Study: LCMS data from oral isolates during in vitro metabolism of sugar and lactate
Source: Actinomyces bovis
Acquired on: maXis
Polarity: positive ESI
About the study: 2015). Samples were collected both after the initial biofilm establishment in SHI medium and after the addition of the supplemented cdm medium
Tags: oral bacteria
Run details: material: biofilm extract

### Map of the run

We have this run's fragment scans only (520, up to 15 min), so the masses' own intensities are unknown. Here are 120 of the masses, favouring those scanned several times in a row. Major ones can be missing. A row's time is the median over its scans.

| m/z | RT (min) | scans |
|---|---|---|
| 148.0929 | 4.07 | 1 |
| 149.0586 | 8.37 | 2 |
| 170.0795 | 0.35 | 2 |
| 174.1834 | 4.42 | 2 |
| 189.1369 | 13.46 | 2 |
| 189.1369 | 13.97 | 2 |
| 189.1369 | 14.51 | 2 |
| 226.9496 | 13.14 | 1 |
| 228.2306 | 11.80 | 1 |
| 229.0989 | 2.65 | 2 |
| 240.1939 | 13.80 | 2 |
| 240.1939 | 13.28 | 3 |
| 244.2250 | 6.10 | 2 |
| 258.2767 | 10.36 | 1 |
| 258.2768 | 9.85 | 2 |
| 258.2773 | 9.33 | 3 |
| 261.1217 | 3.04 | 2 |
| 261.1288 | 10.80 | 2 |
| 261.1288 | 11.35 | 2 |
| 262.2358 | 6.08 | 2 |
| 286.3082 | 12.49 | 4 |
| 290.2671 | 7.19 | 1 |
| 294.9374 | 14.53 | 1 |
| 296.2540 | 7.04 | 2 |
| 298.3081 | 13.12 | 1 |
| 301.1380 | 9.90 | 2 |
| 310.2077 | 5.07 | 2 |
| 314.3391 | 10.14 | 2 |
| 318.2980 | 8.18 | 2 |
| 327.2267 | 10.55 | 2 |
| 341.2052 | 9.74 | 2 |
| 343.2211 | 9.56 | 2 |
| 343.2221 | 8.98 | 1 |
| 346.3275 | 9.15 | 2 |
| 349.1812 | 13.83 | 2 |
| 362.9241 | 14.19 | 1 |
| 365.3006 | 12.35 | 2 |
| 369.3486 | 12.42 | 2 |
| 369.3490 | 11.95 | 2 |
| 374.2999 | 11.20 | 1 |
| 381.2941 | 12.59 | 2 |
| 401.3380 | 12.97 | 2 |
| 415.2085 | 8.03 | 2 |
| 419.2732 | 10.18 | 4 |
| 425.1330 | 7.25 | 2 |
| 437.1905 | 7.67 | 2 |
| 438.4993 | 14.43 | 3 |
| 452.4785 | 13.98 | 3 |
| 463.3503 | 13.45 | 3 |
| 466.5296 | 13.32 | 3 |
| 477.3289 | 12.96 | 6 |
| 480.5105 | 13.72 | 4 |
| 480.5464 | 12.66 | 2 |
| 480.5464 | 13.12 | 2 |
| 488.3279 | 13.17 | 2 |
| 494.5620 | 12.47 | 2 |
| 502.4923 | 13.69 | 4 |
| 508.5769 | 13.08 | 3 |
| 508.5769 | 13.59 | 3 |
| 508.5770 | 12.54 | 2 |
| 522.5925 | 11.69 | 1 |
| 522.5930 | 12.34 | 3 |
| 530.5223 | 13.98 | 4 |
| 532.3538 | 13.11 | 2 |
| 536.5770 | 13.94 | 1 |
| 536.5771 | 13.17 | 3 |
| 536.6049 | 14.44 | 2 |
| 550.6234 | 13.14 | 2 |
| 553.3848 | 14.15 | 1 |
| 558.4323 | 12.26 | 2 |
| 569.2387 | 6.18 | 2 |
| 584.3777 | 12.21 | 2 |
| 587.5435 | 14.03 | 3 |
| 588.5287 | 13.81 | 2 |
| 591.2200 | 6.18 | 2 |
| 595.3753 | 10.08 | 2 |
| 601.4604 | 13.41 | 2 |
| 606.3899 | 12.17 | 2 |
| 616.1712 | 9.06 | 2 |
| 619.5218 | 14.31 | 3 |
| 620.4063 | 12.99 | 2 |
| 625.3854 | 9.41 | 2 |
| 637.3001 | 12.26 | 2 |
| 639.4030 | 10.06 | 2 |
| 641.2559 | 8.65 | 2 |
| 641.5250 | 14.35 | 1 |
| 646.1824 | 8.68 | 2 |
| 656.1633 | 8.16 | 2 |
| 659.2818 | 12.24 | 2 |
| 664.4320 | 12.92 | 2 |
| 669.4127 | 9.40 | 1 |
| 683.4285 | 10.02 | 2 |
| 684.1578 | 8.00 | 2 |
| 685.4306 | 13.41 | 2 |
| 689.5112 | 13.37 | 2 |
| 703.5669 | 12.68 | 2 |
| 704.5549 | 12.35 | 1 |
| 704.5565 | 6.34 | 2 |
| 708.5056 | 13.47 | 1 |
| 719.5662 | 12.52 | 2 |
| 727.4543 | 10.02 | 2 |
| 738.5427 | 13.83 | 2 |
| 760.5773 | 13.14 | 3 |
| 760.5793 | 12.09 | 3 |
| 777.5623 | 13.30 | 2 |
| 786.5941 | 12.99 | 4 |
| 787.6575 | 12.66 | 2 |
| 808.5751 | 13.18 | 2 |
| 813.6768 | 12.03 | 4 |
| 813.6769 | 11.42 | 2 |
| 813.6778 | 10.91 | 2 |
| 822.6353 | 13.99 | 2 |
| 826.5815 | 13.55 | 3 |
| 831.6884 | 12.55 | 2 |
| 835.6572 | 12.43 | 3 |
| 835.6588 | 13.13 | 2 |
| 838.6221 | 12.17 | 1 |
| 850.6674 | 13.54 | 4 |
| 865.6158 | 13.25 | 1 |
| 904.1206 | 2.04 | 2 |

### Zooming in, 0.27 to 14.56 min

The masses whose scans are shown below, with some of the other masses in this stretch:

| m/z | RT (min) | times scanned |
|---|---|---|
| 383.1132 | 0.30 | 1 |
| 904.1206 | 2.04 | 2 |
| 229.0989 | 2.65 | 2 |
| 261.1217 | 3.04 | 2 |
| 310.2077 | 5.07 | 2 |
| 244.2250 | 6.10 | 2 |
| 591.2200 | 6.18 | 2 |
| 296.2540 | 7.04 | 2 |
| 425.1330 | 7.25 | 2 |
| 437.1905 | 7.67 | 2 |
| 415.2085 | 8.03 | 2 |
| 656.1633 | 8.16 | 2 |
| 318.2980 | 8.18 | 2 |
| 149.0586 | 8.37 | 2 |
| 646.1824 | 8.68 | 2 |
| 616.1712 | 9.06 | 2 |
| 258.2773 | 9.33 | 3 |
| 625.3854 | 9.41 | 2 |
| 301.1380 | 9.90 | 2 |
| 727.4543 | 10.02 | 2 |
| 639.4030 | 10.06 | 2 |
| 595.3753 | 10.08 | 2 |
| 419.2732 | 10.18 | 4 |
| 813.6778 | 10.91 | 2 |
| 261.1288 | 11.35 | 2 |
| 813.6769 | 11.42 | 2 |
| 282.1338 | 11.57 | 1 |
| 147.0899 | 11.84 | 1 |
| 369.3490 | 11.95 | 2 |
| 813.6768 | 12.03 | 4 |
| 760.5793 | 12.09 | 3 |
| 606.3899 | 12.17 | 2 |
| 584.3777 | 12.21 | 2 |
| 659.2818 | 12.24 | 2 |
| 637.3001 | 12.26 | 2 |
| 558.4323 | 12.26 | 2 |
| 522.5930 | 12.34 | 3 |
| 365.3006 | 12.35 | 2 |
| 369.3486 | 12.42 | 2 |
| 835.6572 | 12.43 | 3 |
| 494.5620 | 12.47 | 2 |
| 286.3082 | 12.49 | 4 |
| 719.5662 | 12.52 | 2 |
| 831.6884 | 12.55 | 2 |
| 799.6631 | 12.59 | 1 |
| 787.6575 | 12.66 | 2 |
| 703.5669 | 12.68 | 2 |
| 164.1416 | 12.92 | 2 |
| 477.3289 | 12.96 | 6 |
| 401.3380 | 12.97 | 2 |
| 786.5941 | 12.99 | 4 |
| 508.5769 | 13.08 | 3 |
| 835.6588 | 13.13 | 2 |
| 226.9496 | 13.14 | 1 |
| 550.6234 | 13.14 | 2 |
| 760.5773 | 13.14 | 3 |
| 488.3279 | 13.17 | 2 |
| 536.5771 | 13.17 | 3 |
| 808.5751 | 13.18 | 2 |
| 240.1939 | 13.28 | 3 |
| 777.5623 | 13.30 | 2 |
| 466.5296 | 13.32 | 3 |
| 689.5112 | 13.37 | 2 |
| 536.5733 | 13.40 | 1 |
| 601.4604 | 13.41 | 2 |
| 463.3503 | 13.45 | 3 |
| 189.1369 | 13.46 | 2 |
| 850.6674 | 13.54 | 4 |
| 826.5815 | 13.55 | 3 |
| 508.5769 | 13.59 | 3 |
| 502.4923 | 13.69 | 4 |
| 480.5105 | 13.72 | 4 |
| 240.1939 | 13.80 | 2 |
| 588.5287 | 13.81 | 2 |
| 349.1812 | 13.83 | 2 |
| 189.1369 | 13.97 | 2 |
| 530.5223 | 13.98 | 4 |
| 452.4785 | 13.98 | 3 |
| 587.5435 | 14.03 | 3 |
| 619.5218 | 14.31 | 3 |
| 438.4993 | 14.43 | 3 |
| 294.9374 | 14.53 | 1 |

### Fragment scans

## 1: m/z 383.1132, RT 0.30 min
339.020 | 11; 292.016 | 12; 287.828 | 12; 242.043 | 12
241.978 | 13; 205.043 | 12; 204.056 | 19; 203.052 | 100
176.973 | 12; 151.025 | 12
Best ion formula, uncertain: C12H24NaO12+. A better scan would help confirm this. (p = 0.68).
Assigned peaks:
151.025 C4H7O6+
203.052 C6H12NaO6+ (loss of C6H12O6)

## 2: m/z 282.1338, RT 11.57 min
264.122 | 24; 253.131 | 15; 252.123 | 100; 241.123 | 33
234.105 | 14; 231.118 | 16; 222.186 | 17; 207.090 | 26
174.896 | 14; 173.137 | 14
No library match. No confident formula. Precursor loses H2O to 264.122, CH2O to 252.123.

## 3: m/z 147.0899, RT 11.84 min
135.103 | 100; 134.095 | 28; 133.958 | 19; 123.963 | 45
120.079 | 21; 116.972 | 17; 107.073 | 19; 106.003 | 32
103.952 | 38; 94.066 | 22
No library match. No confident formula. Precursor loses HCN to 120.079. By mass alone: 94.066 C6H8N+.

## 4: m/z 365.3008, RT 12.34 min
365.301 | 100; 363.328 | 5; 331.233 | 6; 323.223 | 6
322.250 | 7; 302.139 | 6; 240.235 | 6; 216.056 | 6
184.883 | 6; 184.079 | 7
Best ion formula, uncertain: C21H42NaO3+. Another ion of the same compound would help confirm this.

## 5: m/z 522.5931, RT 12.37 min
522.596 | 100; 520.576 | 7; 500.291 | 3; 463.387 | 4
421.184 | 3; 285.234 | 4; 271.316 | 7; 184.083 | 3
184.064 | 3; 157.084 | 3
Best ion formula, uncertain: C36H76N+. A better scan would help confirm this.

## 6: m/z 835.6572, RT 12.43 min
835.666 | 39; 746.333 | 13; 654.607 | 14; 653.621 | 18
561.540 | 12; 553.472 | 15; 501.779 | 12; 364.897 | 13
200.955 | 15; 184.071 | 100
A weak lead: PS O-39:1, C45H88NO9P, [M+NH4]+. (p = 0.58).
Assigned peaks:
184.071 C5H15NO4P+
653.621 C40H81N2O4+ (loss of C5H11O5P)

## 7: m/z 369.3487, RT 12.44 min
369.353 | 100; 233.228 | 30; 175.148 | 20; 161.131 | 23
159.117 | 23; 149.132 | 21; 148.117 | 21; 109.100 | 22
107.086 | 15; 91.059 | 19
Best ion formula, uncertain: C27H45+. A better scan would help confirm this.

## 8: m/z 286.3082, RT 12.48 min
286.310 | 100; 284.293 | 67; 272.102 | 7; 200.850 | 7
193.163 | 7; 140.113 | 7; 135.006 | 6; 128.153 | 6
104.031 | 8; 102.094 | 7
Best ion formula, uncertain: C18H40NO+. A better scan would help confirm this.

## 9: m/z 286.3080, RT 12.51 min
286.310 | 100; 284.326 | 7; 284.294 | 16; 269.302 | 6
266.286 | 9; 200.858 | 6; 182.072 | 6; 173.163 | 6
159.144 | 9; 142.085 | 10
Best ion formula, uncertain: C18H40NO+. A better scan would help confirm this.

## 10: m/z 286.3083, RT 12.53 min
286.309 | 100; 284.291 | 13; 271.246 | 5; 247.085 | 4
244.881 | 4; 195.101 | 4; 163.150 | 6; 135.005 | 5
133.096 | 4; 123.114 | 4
Best ion formula, uncertain: C18H40NO+. A better scan would help confirm this.

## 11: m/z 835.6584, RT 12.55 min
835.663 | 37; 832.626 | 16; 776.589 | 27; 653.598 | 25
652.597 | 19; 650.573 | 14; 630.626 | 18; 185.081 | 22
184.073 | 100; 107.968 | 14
A weak lead: PS O-39:1, C45H88NO9P, [M+NH4]+. (p = 0.58).
Assigned peaks:
184.073 C5H15NO4P+
185.081 C9H13O4+
650.573 C40H76NO5+

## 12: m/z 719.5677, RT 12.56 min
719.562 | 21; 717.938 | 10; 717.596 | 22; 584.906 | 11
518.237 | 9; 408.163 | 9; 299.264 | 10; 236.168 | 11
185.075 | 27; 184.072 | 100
Best ion formula, uncertain: C39H80N2O7P+. Another ion of the same compound would help confirm this. (p = 0.52).
Assigned peaks:
184.072 C5H15NO4P+
719.562 C39H80N2O7P+ (precursor)

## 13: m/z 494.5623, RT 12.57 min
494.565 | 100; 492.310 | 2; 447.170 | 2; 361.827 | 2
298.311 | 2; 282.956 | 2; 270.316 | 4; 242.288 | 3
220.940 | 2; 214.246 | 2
Best ion formula, uncertain: C34H72N+. A better scan would help confirm this.

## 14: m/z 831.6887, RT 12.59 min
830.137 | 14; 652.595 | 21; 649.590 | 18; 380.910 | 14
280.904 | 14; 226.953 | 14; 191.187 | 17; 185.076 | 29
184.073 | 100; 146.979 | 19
Best ion formula, uncertain: C47H96N2O7P+. A better scan would help confirm this.

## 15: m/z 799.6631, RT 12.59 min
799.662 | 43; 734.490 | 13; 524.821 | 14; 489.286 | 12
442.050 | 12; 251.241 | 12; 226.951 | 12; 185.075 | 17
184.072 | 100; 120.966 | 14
Best ion formula, uncertain: C46H92N2O6P+. A better scan would help confirm this.

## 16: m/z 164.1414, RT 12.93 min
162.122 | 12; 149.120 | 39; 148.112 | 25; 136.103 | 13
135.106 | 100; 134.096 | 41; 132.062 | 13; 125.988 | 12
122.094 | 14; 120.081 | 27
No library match. No confident formula. Precursor loses C3H6 to 122.094.

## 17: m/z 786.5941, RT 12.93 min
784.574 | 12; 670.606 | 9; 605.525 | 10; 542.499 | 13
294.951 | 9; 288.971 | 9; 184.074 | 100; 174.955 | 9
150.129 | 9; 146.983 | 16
Best ion formula, uncertain: C44H85NO8P+. A better scan would help confirm this. (p = 0.78).
Assigned peaks:
146.983 C4H4O4P+

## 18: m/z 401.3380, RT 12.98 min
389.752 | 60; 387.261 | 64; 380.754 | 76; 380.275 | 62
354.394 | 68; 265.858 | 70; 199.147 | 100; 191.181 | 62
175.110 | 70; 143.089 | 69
Best ion formula, uncertain: C27H45O2+. A better scan would help confirm this. Much of the strong signal is not assigned to this ion.

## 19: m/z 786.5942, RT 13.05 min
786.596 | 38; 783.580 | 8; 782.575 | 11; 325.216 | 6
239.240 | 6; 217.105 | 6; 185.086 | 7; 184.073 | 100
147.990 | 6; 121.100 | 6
Best ion formula, uncertain: C44H85NO8P+. A better scan would help confirm this. (p = 0.85).
Assigned peaks:
121.100 C9H13+
184.073 C5H15NO4P+
217.105 C10H17O5+
786.596 C44H85NO8P+ (precursor)

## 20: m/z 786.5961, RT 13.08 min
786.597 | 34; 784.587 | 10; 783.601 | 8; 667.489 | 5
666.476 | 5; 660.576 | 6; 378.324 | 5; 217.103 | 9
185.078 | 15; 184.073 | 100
Best ion formula, uncertain: C44H85NO8P+. (p = 0.62).
Assigned peaks:
184.073 C5H15NO4P+
217.103 C17H13+
786.597 C44H85NO8P+ (precursor)

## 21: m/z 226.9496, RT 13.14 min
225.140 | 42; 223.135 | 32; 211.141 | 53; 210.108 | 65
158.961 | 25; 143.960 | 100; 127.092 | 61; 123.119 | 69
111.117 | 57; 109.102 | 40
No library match. No confident formula.

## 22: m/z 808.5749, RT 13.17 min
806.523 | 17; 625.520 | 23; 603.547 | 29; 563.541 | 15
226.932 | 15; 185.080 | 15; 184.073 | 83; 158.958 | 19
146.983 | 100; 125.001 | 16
Best ion formula, uncertain: C42H83NO11P+. (p = 0.63).
Structure candidates for C42H82NO11P [M+H]+, most likely first:
CCCCCCCCCCCCCCCC(=O)OCC(COP(=O)([O-])OCC[N+](C)(C)C)OC(=O)CCCCCCCC1OOC(CCCCCCCC)O1 0.44
not listed 0.56
Assigned peaks:
125.001 C2H6O4P+
146.983 C4H4O4P+
185.080 C9H13O4+
563.541 C37H71O3+
603.547 C36H76O4P+

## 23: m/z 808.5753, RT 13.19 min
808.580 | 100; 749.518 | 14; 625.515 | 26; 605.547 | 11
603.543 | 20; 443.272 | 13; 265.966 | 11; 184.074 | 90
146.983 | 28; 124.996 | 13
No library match. No confident formula.

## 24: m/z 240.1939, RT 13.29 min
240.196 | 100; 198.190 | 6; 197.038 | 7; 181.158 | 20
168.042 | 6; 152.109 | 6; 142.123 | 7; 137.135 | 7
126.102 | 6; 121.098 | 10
Best ion formula, uncertain: C14H26NO2+. A better scan would help confirm this.

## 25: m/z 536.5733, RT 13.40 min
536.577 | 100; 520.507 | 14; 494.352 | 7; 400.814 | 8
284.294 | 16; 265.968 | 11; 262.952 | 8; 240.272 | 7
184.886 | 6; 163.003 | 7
Best ion formula, uncertain: C36H74NO+. The call may need more than this one scan.

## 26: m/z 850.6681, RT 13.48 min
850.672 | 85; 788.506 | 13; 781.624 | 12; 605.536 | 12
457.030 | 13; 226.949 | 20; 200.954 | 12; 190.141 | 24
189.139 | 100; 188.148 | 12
Best ion formula, uncertain: C48H93NNaO9+. Another ion of the same compound would help confirm this. Much of the strong signal is not assigned to this ion.

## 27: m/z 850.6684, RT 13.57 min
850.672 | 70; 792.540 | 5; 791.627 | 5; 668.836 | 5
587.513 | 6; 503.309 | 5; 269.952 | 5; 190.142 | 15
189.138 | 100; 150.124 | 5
Best ion formula, uncertain: C48H93NNaO9+. Another ion of the same compound would help confirm this. Much of the strong signal is not assigned to this ion.

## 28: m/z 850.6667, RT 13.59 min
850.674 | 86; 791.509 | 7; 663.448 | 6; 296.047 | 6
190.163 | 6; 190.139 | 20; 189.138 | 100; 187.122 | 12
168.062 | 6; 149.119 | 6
A weak lead: HexCer 42:1;O3, C48H93NO9, [M+Na]+. Another ion of the same compound would help confirm this. (p = 0.64).
Assigned peaks:
168.062 C6H11NNaO3+
850.674 C48H93NNaO9+ (precursor)

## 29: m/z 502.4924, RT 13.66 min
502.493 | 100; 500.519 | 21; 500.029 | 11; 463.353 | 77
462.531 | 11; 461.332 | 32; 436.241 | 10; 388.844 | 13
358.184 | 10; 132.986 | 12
Best ion formula, uncertain: C32H65NNaO+. Another ion of the same compound would help confirm this. Much of the strong signal is not assigned to this ion.

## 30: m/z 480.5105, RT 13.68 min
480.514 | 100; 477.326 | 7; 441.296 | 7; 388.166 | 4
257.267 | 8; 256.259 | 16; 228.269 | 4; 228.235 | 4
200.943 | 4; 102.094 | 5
Best ion formula, uncertain: C32H66NO+. A better scan would help confirm this.

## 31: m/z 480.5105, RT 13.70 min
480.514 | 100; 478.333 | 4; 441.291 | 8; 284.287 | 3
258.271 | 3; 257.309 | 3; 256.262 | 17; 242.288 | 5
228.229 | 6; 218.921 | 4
Best ion formula, uncertain: C32H66NO+. A better scan would help confirm this.

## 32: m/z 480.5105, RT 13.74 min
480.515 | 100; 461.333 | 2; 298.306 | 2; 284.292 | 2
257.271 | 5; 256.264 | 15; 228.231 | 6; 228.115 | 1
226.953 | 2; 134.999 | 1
Best ion formula, uncertain: C32H66NO+. A better scan would help confirm this. (p = 0.72).
Structure candidates for C32H65NO [M+H]+, most likely first:
N-hexadecylhexadecanamide, CCCCCCCCCCCCCCCCNC(=O)CCCCCCCCCCCCCCC 0.24
N-octadecyltetradecanamide, CCCCCCCCCCCCCCCCCCNC(=O)CCCCCCCCCCCCC 0.09
not listed 0.67
Assigned peaks:
228.231 C14H30NO+
256.264 C16H34NO+
284.292 C18H38NO+ (loss of C14H28)
298.306 C19H40NO+ (loss of C13H26)
480.515 C32H66NO+ (precursor)

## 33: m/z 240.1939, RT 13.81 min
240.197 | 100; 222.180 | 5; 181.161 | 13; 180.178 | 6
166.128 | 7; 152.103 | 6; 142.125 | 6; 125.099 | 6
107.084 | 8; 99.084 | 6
Best ion formula, uncertain: C14H26NO2+. A better scan would help confirm this.

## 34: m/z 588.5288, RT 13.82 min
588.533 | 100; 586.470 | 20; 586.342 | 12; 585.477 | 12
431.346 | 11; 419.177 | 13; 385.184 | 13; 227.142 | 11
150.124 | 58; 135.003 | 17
Composition C36H71NNaO3+; not identified further. Another ion of the same compound would help confirm this.

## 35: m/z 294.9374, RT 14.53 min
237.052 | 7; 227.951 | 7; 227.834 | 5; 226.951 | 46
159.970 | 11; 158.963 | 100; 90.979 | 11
Reads as salt cluster ion. (p = 0.80)

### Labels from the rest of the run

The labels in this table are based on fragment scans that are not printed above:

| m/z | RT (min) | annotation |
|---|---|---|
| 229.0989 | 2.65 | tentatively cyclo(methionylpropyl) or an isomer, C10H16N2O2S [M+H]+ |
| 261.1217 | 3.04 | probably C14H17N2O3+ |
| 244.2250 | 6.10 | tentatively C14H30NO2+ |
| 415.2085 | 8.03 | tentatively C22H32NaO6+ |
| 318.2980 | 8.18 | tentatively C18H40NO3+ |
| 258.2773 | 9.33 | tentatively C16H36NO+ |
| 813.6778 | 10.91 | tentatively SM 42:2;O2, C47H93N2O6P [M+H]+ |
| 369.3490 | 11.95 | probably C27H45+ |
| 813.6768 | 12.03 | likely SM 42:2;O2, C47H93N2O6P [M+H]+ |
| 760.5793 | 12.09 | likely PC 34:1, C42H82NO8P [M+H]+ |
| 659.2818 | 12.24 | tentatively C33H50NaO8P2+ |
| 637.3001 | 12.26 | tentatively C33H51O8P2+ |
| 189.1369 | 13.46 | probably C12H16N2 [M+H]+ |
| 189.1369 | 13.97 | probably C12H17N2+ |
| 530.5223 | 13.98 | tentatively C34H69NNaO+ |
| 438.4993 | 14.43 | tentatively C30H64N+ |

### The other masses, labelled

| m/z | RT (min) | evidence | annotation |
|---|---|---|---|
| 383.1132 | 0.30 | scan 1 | tentatively C12H24NaO12+ |
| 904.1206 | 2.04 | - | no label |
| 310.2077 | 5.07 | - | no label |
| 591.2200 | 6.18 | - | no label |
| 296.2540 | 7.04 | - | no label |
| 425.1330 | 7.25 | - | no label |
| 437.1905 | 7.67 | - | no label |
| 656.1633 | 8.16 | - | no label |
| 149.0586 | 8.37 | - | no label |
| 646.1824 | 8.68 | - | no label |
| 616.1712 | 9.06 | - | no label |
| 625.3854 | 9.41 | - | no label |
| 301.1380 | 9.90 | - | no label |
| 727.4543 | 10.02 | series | likely a PEG-type polymer or detergent, in a series 44.026 Da apart in neutral mass |
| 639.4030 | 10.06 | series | likely a PEG-type polymer or detergent, in a series 44.026 Da apart in neutral mass |
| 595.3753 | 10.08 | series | likely a PEG-type polymer or detergent, in a series 44.026 Da apart in neutral mass |
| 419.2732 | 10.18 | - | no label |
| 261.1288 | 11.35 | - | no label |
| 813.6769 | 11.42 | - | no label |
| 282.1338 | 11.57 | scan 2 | no label |
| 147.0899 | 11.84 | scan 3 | no label |
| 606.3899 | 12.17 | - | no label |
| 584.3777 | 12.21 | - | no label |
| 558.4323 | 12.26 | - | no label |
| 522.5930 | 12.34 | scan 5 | tentatively C36H76N+ |
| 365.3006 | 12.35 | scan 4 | tentatively C21H42NaO3+ |
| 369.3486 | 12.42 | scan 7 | tentatively C27H45+ |
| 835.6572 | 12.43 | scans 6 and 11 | tentatively PS O-39:1, C45H88NO9P [M+NH4]+ |
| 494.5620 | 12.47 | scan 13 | tentatively C34H72N+ |
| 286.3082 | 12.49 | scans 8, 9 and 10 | tentatively C18H40NO+ |
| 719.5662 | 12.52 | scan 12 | tentatively C39H80N2O7P+ |
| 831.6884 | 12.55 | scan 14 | tentatively C47H96N2O7P+ |
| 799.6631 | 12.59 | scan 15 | tentatively C46H92N2O6P+ |
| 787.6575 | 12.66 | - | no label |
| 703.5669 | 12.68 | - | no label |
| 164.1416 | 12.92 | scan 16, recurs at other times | no label (perhaps background, or a peak's tail) |
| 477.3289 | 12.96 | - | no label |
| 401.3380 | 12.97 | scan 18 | tentatively C27H45O2+ (the spectrum may be mixed) |
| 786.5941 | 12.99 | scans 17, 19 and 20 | tentatively C44H85NO8P+ |
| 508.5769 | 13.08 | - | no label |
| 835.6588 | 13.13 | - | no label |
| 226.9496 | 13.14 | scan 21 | no label |
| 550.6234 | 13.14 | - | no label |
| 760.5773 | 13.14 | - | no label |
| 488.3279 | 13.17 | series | likely a PEG-type polymer or detergent, in a series 44.026 Da apart in neutral mass |
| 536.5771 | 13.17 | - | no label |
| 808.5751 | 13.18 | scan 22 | tentatively C42H83NO11P+ |
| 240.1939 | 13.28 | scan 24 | tentatively C14H26NO2+ |
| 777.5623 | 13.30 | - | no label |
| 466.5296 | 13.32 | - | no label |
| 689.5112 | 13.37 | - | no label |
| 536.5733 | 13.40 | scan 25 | tentatively C36H74NO+ |
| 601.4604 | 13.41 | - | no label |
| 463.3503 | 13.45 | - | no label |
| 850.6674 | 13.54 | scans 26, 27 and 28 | tentatively HexCer 42:1;O3, C48H93NO9 [M+Na]+ |
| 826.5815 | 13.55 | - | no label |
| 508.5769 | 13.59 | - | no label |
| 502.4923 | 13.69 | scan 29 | tentatively C32H65NNaO+ (the spectrum may be mixed) |
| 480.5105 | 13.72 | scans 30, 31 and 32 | tentatively C32H66NO+ |
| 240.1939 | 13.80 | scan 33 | tentatively C14H26NO2+ |
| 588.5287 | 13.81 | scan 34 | probably C36H71NNaO3+ |
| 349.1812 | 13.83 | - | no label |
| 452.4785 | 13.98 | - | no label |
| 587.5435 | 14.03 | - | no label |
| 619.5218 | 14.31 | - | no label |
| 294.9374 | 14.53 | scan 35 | probably a salt cluster ion |